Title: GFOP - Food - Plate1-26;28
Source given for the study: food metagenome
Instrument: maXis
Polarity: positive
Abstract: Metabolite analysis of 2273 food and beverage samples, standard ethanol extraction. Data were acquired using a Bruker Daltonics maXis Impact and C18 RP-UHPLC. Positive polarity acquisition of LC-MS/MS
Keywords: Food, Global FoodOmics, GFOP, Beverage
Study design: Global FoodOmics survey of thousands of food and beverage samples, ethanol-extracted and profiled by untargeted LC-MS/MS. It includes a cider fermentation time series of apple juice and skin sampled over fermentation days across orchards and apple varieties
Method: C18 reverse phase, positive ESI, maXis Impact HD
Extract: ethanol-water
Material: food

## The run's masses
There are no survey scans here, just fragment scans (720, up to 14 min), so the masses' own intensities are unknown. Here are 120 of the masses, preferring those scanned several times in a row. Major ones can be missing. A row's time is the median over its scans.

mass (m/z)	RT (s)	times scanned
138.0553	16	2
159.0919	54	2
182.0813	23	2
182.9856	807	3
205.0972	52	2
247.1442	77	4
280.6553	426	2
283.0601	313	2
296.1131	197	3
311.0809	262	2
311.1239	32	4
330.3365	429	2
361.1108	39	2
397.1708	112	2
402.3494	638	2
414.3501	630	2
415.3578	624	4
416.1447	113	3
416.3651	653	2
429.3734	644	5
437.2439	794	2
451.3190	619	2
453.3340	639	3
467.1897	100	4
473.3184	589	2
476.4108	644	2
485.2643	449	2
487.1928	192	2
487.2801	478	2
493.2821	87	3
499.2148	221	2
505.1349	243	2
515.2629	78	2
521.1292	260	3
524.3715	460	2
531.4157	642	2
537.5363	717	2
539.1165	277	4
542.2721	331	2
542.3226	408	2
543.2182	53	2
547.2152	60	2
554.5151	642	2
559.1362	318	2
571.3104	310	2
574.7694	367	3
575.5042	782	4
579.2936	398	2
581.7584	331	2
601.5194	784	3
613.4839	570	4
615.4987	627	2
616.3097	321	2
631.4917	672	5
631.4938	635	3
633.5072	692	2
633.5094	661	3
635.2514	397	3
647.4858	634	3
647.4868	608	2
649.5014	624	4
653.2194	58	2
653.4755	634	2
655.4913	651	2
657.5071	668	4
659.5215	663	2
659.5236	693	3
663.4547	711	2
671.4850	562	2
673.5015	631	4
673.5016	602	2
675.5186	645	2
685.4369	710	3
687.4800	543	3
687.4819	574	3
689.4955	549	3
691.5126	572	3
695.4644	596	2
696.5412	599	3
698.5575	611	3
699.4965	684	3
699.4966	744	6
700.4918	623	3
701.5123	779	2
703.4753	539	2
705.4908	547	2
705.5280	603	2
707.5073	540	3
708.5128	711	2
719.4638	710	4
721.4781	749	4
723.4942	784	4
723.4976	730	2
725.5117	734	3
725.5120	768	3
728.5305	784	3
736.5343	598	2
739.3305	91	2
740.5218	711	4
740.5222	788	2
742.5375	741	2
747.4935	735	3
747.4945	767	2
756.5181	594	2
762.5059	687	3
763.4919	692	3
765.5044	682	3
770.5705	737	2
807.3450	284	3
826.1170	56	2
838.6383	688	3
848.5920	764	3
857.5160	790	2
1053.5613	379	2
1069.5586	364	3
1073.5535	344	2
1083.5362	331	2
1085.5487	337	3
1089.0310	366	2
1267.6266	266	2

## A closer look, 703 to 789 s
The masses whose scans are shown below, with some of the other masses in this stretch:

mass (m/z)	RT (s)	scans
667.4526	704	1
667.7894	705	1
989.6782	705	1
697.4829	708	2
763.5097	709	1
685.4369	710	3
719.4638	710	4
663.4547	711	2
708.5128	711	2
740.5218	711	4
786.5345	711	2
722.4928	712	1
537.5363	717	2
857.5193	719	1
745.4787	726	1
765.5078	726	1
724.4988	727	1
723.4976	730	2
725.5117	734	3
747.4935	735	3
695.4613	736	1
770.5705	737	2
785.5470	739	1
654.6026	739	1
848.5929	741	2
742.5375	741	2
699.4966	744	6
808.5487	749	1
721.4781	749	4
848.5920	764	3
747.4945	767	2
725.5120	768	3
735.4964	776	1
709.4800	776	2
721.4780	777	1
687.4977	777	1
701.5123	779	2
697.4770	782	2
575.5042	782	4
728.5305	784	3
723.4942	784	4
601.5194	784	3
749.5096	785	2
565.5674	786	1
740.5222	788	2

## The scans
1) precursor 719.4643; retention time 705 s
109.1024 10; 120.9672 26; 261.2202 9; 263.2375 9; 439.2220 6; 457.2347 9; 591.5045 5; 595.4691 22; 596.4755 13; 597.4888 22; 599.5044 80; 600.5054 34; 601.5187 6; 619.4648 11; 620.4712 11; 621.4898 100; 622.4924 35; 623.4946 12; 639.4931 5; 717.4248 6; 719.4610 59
Best ion formula, uncertain: C39H69NaO8P+. This ion alone may not settle the call.

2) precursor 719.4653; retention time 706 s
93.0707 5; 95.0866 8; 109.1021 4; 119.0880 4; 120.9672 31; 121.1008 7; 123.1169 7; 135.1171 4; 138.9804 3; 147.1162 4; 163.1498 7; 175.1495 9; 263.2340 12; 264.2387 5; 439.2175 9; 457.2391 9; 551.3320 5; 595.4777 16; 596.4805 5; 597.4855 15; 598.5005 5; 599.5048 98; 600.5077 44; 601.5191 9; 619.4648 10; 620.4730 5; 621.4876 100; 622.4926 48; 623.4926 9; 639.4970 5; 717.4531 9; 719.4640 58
A weak lead: PA 36:4, C39H69O8P, [M+Na]+.

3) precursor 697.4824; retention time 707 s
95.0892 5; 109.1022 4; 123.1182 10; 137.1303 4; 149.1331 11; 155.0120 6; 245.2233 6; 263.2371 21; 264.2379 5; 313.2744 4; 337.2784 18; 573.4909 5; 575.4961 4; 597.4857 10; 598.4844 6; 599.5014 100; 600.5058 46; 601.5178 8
Appears at about the same time as scan 2, and together they fit one molecule, C39H69O8P, as [M+Na]+ there and [M+H]+ here. That would make the ion C39H70O8P+.

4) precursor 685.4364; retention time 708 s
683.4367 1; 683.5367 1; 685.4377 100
The ion is C42H63NaO4P+. This ion alone may not settle the call.

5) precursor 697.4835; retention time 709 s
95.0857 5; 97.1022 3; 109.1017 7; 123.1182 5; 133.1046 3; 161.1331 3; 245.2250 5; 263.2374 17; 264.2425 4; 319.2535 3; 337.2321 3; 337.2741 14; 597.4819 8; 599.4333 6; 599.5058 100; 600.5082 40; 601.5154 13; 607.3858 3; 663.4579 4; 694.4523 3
Comes out with scan 2, and the two masses fit one molecule, C39H69O8P, as [M+Na]+ there and [M+H]+ here. Probably PA 36:4, C39H69O8P, as [M+H]+. This ion alone may not settle the call. (p = 0.71).
Peaks:
  m/z 95.0857 C7H11+
  m/z 109.1017 C8H13+
  m/z 263.2374 C18H31O+
  m/z 337.2741 C21H37O3+
  m/z 599.5058 C39H67O4+

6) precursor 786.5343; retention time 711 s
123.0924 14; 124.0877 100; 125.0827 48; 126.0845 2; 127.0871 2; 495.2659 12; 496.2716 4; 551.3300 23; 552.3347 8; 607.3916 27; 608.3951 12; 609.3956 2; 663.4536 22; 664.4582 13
Fragments with one fitting formula: 125.0827 C5H9N4+, 123.0924 C7H11N2+.

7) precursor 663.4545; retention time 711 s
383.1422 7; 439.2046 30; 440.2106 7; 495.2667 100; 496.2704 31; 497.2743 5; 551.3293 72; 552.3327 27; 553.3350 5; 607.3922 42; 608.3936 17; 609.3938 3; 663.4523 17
[M+H]+ of Tris(2,4-di-tert-butylphenyl)phosphate (C42H63O4P); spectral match. CC(C)(C)c1ccc(OP(=O)(Oc2ccc(C(C)(C)C)cc2C(C)(C)C)Oc2ccc(C(C)(C)C)cc2C(C)(C)C)c(C(C)(C)C)c1.
Peaks:
  m/z 383.1422 C22H24O4P+
  m/z 439.2046 C26H32O4P+
  m/z 495.2667 C30H40O4P+
  m/z 551.3293 C34H48O4P+
  m/z 607.3922 C38H56O4P+
  m/z 663.4523 C42H64O4P+ (precursor)

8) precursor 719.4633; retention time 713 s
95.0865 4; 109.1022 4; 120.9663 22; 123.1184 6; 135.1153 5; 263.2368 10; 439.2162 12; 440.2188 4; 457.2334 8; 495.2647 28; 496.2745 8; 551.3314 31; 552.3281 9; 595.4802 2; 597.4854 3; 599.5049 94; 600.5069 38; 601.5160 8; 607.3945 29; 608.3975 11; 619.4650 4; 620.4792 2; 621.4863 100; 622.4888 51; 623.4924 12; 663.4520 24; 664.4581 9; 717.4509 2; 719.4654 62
Elutes with scan 5, and together they fit one molecule, C39H69O8P, as [M+H]+ there and [M+Na]+ here. So this ion is probably C39H69NaO8P+.

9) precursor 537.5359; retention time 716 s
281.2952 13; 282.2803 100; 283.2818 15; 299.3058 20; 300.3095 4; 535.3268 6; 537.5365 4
Tentatively N-[2-(hexadecanoylamino)ethyl]hexadecanamide, CCCCCCCCCCCCCCCC(=O)NCCNC(=O)CCCCCCCCCCCCCCC or a related isomer (C34H68N2O2, [M+H]+). (p = 0.68).
Peaks:
  m/z 281.2952 C18H37N2+
  m/z 282.2803 C18H36NO+
  m/z 299.3058 C18H39N2O+
  m/z 537.5365 C34H69N2O2+ (precursor)

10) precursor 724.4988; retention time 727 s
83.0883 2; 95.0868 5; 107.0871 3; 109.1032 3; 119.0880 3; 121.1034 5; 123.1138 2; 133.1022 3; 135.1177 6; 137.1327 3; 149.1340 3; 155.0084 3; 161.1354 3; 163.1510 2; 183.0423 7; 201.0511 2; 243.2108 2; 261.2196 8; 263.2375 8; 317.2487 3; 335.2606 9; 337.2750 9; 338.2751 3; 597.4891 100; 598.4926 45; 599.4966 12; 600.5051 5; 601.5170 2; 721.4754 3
C41H72O8P+; most likely C41H71O8P as [M+H]+. No structure assigned. What was isolated is the M+1 isotope of that ion. (p = 0.90)

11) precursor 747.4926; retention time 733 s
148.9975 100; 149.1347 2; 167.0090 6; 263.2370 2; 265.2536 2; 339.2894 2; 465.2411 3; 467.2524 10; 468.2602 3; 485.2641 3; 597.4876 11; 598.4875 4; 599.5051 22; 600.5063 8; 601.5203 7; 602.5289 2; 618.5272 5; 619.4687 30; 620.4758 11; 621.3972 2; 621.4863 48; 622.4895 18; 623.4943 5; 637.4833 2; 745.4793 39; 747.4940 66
[M+Na]+ of C41H73O8P: CCCCCC=CCC=CCCCCCCCC(=O)OCC(COP(=O)(O)OCC)OC(=O)CCCCCCCC=CCC=CCCCCC, or an isomer much like it. (p = 0.97).
Peaks:
  m/z 148.9975 C2H7NaO4P+
  m/z 167.0090 C2H9NaO5P+
  m/z 599.5051 C39H67O4+
  m/z 601.5203 C39H69O4+
  m/z 747.4940 C41H73NaO8P+ (precursor)
Candidates for C41H73O8P [M+Na]+, with the chance of each:
  CCCCCC=CCC=CCCCCCCCC(=O)OCC(COP(=O)(O)OCC)OC(=O)CCCCCCCC=CCC=CCCCCC, p=21%
  CCCCCC=CCC=CCC=CCC=CCCCC(=O)OC(COC(=O)CCCCCCCCCCCCCCC)COP(=O)(O)OCC, p=9%
  CCCCC=CCC=CCCCCCCCC(=O)OCC(COP(=O)(O)OCC)OC(=O)CCCCCCCC=CCC=CCCCCCC, p=3%
  none of these, p=67%

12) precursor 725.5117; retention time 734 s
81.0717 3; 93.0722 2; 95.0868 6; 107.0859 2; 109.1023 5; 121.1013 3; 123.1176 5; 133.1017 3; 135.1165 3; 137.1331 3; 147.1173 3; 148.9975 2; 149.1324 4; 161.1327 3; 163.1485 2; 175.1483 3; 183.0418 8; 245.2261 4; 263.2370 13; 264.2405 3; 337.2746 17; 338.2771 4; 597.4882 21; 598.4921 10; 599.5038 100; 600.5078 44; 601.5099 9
Appears at about the same time as scan 11, and together they fit one molecule, C41H73O8P, as [M+Na]+ there and [M+H]+ here. That would make the ion C41H74O8P+.
Peaks:
  m/z 109.1023 C8H13+
  m/z 123.1176 C9H15+
  m/z 183.0418 C5H12O5P+
  m/z 263.2370 C18H31O+
  m/z 337.2746 C21H37O3+
  m/z 599.5038 C39H67O4+

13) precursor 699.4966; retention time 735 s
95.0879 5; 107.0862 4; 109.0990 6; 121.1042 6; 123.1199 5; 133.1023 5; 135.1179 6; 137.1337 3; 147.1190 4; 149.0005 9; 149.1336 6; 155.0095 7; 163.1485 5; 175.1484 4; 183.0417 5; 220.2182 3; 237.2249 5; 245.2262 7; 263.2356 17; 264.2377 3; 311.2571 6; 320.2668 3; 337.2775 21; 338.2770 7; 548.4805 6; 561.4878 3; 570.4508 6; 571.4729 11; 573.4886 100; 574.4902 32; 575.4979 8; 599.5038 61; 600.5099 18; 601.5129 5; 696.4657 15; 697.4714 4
C39H72O8P+; most likely C39H71O8P as [M+H]+. No structure assigned. (p = 0.93).
Peaks:
  m/z 133.1023 C10H13+
  m/z 135.1179 C10H15+
  m/z 149.0005 C4H6O4P+
  m/z 149.1336 C11H17+
  m/z 163.1485 C12H19+
  m/z 183.0417 C5H12O5P+
  m/z 245.2262 C18H29+
  m/z 571.4729 C37H63O4+
  m/z 573.4886 C37H65O4+
  m/z 599.5038 C39H67O4+

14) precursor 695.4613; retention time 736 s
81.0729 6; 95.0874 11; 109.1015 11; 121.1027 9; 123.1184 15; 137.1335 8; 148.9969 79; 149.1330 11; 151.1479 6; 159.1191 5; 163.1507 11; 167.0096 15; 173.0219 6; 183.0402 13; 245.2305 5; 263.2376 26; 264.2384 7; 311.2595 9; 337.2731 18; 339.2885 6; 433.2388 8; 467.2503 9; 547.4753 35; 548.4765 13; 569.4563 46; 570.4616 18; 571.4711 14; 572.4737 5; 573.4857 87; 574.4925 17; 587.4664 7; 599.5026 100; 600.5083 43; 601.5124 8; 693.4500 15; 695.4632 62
Best ion formula, uncertain: C37H69NaO8P+. (p = 0.59).
Peaks:
  m/z 109.1015 C8H13+
  m/z 137.1335 C10H17+
  m/z 148.9969 C2H7NaO4P+
  m/z 149.1330 C11H17+
  m/z 151.1479 C11H19+
  m/z 263.2376 C18H31O+
  m/z 311.2595 C19H35O3+
  m/z 337.2731 C19H38NaO3+
  m/z 339.2885 C19H40NaO3+
  m/z 571.4711 C35H64NaO4+
  m/z 573.4857 C35H66NaO4+
  m/z 599.5026 C37H68NaO4+
  m/z 695.4632 C37H69NaO8P+ (precursor)
Candidates for C37H69O8P [M+Na]+, with the chance of each:
  CCCCCCC=CCCCCCCCC(=O)OCC(COP(=O)(O)OCC)OC(=O)CCCCCCCC=CCCCCCC, p=11%
  none of these, p=89%

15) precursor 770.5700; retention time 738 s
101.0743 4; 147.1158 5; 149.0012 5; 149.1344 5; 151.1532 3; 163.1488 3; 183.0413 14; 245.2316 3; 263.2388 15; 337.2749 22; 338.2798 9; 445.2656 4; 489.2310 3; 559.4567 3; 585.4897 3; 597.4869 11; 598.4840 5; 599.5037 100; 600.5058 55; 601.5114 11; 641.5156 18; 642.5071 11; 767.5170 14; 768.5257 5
Probably PA 40:4, C43H77O8P, as [M+NH4]+. (p = 0.74).
Peaks:
  m/z 183.0413 C5H12O5P+
  m/z 337.2749 C21H37O3+
  m/z 597.4869 C32H70O7P+
  m/z 598.4840 C31H69NO7P+
  m/z 599.5037 C39H67O4+
  m/z 641.5156 C41H69O5+
  m/z 642.5071 C33H73NO8P+

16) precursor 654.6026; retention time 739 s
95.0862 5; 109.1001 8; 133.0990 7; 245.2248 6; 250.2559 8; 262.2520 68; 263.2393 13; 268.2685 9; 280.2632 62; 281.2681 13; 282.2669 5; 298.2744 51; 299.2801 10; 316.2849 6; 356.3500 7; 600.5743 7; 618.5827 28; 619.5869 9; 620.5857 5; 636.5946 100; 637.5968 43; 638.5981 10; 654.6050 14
Mass differences fit H2O to 636.5946, 2 H2O to 618.5827. Fragments with one fitting formula: 95.0862 C7H11+.

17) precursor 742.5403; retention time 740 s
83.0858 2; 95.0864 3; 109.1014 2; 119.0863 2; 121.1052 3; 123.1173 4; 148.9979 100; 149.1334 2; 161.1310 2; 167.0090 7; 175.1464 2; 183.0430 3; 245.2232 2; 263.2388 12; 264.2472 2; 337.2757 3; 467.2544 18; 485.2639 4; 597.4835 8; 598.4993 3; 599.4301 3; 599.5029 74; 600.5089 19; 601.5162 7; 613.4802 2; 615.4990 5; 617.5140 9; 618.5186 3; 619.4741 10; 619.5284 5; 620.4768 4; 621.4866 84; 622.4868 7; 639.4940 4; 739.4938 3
The ion is C41H77NO8P+. (p = 0.91).
Peaks:
  m/z 599.5029 C39H67O4+
  m/z 615.4990 C39H67O5+
  m/z 617.5140 C39H69O5+
  m/z 619.4741 C37H66NO4P+•
  m/z 621.4866 C34H70O7P+

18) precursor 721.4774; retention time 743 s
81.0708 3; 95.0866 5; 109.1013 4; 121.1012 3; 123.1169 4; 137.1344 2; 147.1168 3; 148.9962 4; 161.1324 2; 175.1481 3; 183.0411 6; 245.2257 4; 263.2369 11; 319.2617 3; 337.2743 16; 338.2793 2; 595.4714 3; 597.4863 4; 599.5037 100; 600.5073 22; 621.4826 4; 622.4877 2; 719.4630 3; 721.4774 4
C39H71NaO8P+; most likely C39H71O8P as [M+Na]+. No structure assigned. (p = 0.85).
Peaks:
  m/z 95.0866 C7H11+
  m/z 263.2369 C18H31O+
  m/z 337.2743 C21H37O3+
  m/z 599.5037 C37H68NaO4+
  m/z 721.4774 C39H71NaO8P+ (precursor)

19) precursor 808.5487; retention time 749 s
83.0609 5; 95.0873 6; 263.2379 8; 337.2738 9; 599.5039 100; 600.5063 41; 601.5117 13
A weak lead: PE 40:5;O2, C45H80NO10P, [M+H-H2O]+. (p = 0.61).
Peaks:
  m/z 263.2379 C18H31O+
  m/z 337.2738 C21H37O3+
  m/z 599.5039 C39H67O4+

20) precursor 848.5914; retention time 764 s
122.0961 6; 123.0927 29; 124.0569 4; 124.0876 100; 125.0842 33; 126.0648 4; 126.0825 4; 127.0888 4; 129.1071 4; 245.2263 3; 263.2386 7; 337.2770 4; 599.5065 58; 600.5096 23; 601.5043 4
Fragments with one fitting formula: 124.0876 C6H10N3+, 122.0961 C8H12N+.

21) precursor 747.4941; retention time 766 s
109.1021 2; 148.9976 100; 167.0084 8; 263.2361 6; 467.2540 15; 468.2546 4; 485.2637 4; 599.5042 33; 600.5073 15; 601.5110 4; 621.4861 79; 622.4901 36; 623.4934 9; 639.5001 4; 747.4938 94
Tentatively CCCCCC=CCC=CCCCCCCCC(=O)OCC(COP(=O)(O)OCC)OC(=O)CCCCCCCC=CCC=CCCCCC or a related isomer (C41H73O8P, [M+Na]+). (p = 0.52).
Peaks:
  m/z 148.9976 C2H7NaO4P+
  m/z 167.0084 C2H9NaO5P+
  m/z 467.2540 C23H41NaO6P+
  m/z 747.4938 C41H73NaO8P+ (precursor)

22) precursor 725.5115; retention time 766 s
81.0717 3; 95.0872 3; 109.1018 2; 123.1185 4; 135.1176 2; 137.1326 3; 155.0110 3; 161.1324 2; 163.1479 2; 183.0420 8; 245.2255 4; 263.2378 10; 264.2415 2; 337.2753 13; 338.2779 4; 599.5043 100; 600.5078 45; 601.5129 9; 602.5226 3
Comes out with scan 21, and the two masses fit one molecule, C41H73O8P, as [M+Na]+ there and [M+H]+ here. The ion is then C41H74O8P+.
Peaks:
  m/z 183.0420 C5H12O5P+
  m/z 263.2378 C18H31O+
  m/z 337.2753 C21H37O3+
  m/z 599.5043 C39H67O4+

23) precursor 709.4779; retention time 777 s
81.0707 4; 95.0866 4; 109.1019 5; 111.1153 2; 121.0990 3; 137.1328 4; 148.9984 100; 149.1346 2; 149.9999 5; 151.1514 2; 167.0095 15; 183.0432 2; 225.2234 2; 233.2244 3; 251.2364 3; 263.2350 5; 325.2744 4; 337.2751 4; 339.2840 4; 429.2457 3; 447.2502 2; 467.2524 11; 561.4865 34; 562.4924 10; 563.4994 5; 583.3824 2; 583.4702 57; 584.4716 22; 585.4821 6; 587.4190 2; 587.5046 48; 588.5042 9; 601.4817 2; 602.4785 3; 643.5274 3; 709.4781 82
Likely CCCCCC=CCC=CCCCCCCCC(=O)OC(COC(=O)CCCCCCCCCCCCCC)COP(=O)(O)OCC or a close isomer (C38H71O8P, [M+Na]+). This ion alone may not settle the call. (p = 0.74).
Peaks:
  m/z 81.0707 C6H9+
  m/z 95.0866 C7H11+
  m/z 109.1019 C8H13+
  m/z 137.1328 C10H17+
  m/z 148.9984 C2H7NaO4P+
  m/z 263.2350 C16H32NaO+
  m/z 561.4865 C34H66NaO4+
  m/z 709.4781 C38H71NaO8P+ (precursor)

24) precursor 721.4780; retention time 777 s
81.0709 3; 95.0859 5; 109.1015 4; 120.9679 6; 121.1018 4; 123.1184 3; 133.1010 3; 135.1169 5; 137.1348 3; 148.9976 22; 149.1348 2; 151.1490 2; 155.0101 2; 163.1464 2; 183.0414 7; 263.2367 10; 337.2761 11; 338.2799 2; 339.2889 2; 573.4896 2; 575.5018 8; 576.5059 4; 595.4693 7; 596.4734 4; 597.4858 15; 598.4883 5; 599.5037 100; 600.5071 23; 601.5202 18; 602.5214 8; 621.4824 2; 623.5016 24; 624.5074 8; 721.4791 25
C39H71NaO8P+; most likely C39H71O8P as [M+Na]+. No structure assigned. (p = 0.85).
Peaks:
  m/z 95.0859 C7H11+
  m/z 120.9679 C2H2O4P+
  m/z 121.1018 C9H13+
  m/z 135.1169 C10H15+
  m/z 148.9976 C2H7NaO4P+
  m/z 263.2367 C18H31O+
  m/z 575.5018 C35H68NaO4+
  m/z 597.4858 C37H66NaO4+
  m/z 599.5037 C37H68NaO4+
  m/z 623.5016 C39H68NaO4+
  m/z 721.4791 C39H71NaO8P+ (precursor)

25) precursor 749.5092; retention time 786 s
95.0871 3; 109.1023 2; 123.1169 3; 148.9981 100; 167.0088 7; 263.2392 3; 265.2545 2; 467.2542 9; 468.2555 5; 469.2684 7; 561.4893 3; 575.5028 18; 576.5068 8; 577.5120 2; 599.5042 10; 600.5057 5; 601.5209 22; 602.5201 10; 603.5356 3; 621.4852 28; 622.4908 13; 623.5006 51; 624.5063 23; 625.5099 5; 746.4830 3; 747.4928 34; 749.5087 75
C41H75NaO8P+; most likely C41H75O8P as [M+Na]+. No structure assigned. (p = 0.96).
Peaks:
  m/z 148.9981 C2H7NaO4P+
  m/z 167.0088 C2H9NaO5P+
  m/z 467.2542 C23H41NaO6P+
  m/z 469.2684 C23H43NaO6P+
  m/z 601.5209 C39H69O4+
  m/z 749.5087 C41H75NaO8P+ (precursor)

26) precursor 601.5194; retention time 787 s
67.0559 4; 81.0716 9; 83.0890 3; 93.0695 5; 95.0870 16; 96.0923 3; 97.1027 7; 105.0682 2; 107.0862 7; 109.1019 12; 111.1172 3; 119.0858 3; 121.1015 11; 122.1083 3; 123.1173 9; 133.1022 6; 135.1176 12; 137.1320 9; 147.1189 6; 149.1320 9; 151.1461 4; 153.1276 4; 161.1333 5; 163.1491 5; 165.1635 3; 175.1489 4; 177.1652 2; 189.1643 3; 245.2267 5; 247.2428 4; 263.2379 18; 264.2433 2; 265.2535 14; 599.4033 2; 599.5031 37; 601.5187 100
The ion is C39H69O4+. (p = 0.96).
Peaks:
  m/z 93.0695 C7H9+
  m/z 107.0862 C8H11+
  m/z 109.1019 C8H13+
  m/z 111.1172 C8H15+
  m/z 119.0858 C9H11+
  m/z 121.1015 C9H13+
  m/z 123.1173 C9H15+
  m/z 133.1022 C10H13+
  m/z 135.1176 C10H15+
  m/z 137.1320 C10H17+
  m/z 149.1320 C11H17+
  m/z 153.1276 C10H17O+
  m/z 161.1333 C12H17+
  m/z 163.1491 C12H19+
  m/z 165.1635 C12H21+
  m/z 175.1489 C13H19+
  m/z 189.1643 C14H21+
  m/z 245.2267 C18H29+
  m/z 247.2428 C18H31+
  m/z 263.2379 C18H31O+
  m/z 265.2535 C18H33O+
  m/z 601.5187 C39H69O4+ (precursor)

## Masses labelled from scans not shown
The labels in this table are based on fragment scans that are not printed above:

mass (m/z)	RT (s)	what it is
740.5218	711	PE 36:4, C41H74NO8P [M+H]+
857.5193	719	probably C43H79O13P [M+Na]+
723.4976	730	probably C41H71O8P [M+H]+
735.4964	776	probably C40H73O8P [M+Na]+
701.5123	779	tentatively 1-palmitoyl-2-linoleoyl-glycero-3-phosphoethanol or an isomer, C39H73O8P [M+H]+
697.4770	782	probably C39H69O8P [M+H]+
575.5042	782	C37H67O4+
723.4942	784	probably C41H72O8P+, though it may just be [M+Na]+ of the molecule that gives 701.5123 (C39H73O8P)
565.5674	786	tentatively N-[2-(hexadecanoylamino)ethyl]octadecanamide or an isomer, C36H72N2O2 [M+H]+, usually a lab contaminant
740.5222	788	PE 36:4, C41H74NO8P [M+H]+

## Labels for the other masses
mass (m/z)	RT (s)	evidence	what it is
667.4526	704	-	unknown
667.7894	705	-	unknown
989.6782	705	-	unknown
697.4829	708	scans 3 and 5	likely PA 36:4, C39H69O8P [M+H]+
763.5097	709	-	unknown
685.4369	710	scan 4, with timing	probably [M+Na]+ of the molecule that gives 663.4547 (putatively Tris(2,4-di-tert-butylphenyl)phosphate), usually a lab contaminant
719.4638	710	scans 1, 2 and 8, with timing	probably [M+Na]+ of the molecule that gives 697.4829 (likely PA 36:4)
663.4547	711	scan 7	putatively Tris(2,4-di-tert-butylphenyl)phosphate, C42H63O4P [M+H]+, usually a lab contaminant
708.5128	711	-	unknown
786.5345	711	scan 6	unknown
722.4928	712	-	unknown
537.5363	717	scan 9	tentatively N-[2-(hexadecanoylamino)ethyl]hexadecanamide or an isomer, C34H68N2O2 [M+H]+, usually a lab contaminant
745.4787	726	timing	probably [M+Na]+ of the molecule that gives 723.4976 (C41H71O8P)
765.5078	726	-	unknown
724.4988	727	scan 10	perhaps an isotope peak of C41H72O8P+
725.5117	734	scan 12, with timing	probably [M+H]+ of the molecule that gives 747.4935 (C41H73O8P)
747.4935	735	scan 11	CCCCCC=CCC=CCCCCCCCC(=O)OCC(COP(=O)(O)OCC)OC(=O)CCCCCCCC=CCC=CCCCCC or an isomer, C41H73O8P [M+Na]+
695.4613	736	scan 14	tentatively C37H69NaO8P+
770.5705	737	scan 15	likely PA 40:4, C43H77O8P [M+NH4]+
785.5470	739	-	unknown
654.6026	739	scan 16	unknown
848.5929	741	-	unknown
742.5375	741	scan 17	C41H77NO8P+
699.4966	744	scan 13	probably C39H71O8P [M+H]+
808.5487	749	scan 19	tentatively PE 40:5;O2, C45H80NO10P [M+H-H2O]+
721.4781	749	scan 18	probably C39H71O8P [M+Na]+
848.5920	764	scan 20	unknown
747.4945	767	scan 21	tentatively CCCCCC=CCC=CCCCCCCCC(=O)OCC(COP(=O)(O)OCC)OC(=O)CCCCCCCC=CCC=CCCCCC or an isomer, C41H73O8P [M+Na]+
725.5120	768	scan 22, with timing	probably [M+H]+ of the molecule that gives 747.4945 (C41H73O8P)
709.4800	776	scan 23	likely CCCCCC=CCC=CCCCCCCCC(=O)OC(COC(=O)CCCCCCCCCCCCCC)COP(=O)(O)OCC or an isomer, C38H71O8P [M+Na]+
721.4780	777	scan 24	probably C39H71O8P [M+Na]+
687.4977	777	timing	probably [M+H]+ of the molecule that gives 709.4800 (C38H71O8P)
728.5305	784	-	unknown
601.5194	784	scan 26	C39H69O4+
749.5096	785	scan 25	probably C41H75O8P [M+Na]+

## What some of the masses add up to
- At 708 s, 2 masses probably come from one molecule, likely PA 36:4 (C39H69O8P): 697.4829 [M+H]+ and 719.4638 [M+Na]+.
- At 711 s, 2 masses probably come from one molecule, putatively Tris(2,4-di-tert-butylphenyl)phosphate (C42H63O4P), usually a lab contaminant: 663.4547 [M+H]+ and 685.4369 [M+Na]+.
- At 730 s, 2 masses probably come from one molecule, C41H71O8P: 723.4976 [M+H]+ and 745.4787 [M+Na]+.
- At 735 s, 2 masses probably come from one molecule, CCCCCC=CCC=CCCCCCCCC(=O)OCC(COP(=O)(O)OCC)OC(=O)CCCCCCCC=CCC=CCCCCC or an isomer (C41H73O8P): 747.4935 [M+Na]+ and 725.5117 [M+H]+.
- At 767 s, 2 masses probably come from one molecule, tentatively CCCCCC=CCC=CCCCCCCCC(=O)OCC(COP(=O)(O)OCC)OC(=O)CCCCCCCC=CCC=CCCCCC or an isomer (C41H73O8P): 747.4945 [M+Na]+ and 725.5120 [M+H]+.
- At 776 s, 2 masses probably come from one molecule, likely CCCCCC=CCC=CCCCCCCCC(=O)OC(COC(=O)CCCCCCCCCCCCCC)COP(=O)(O)OCC or an isomer (C38H71O8P): 709.4800 [M+Na]+ and 687.4977 [M+H]+.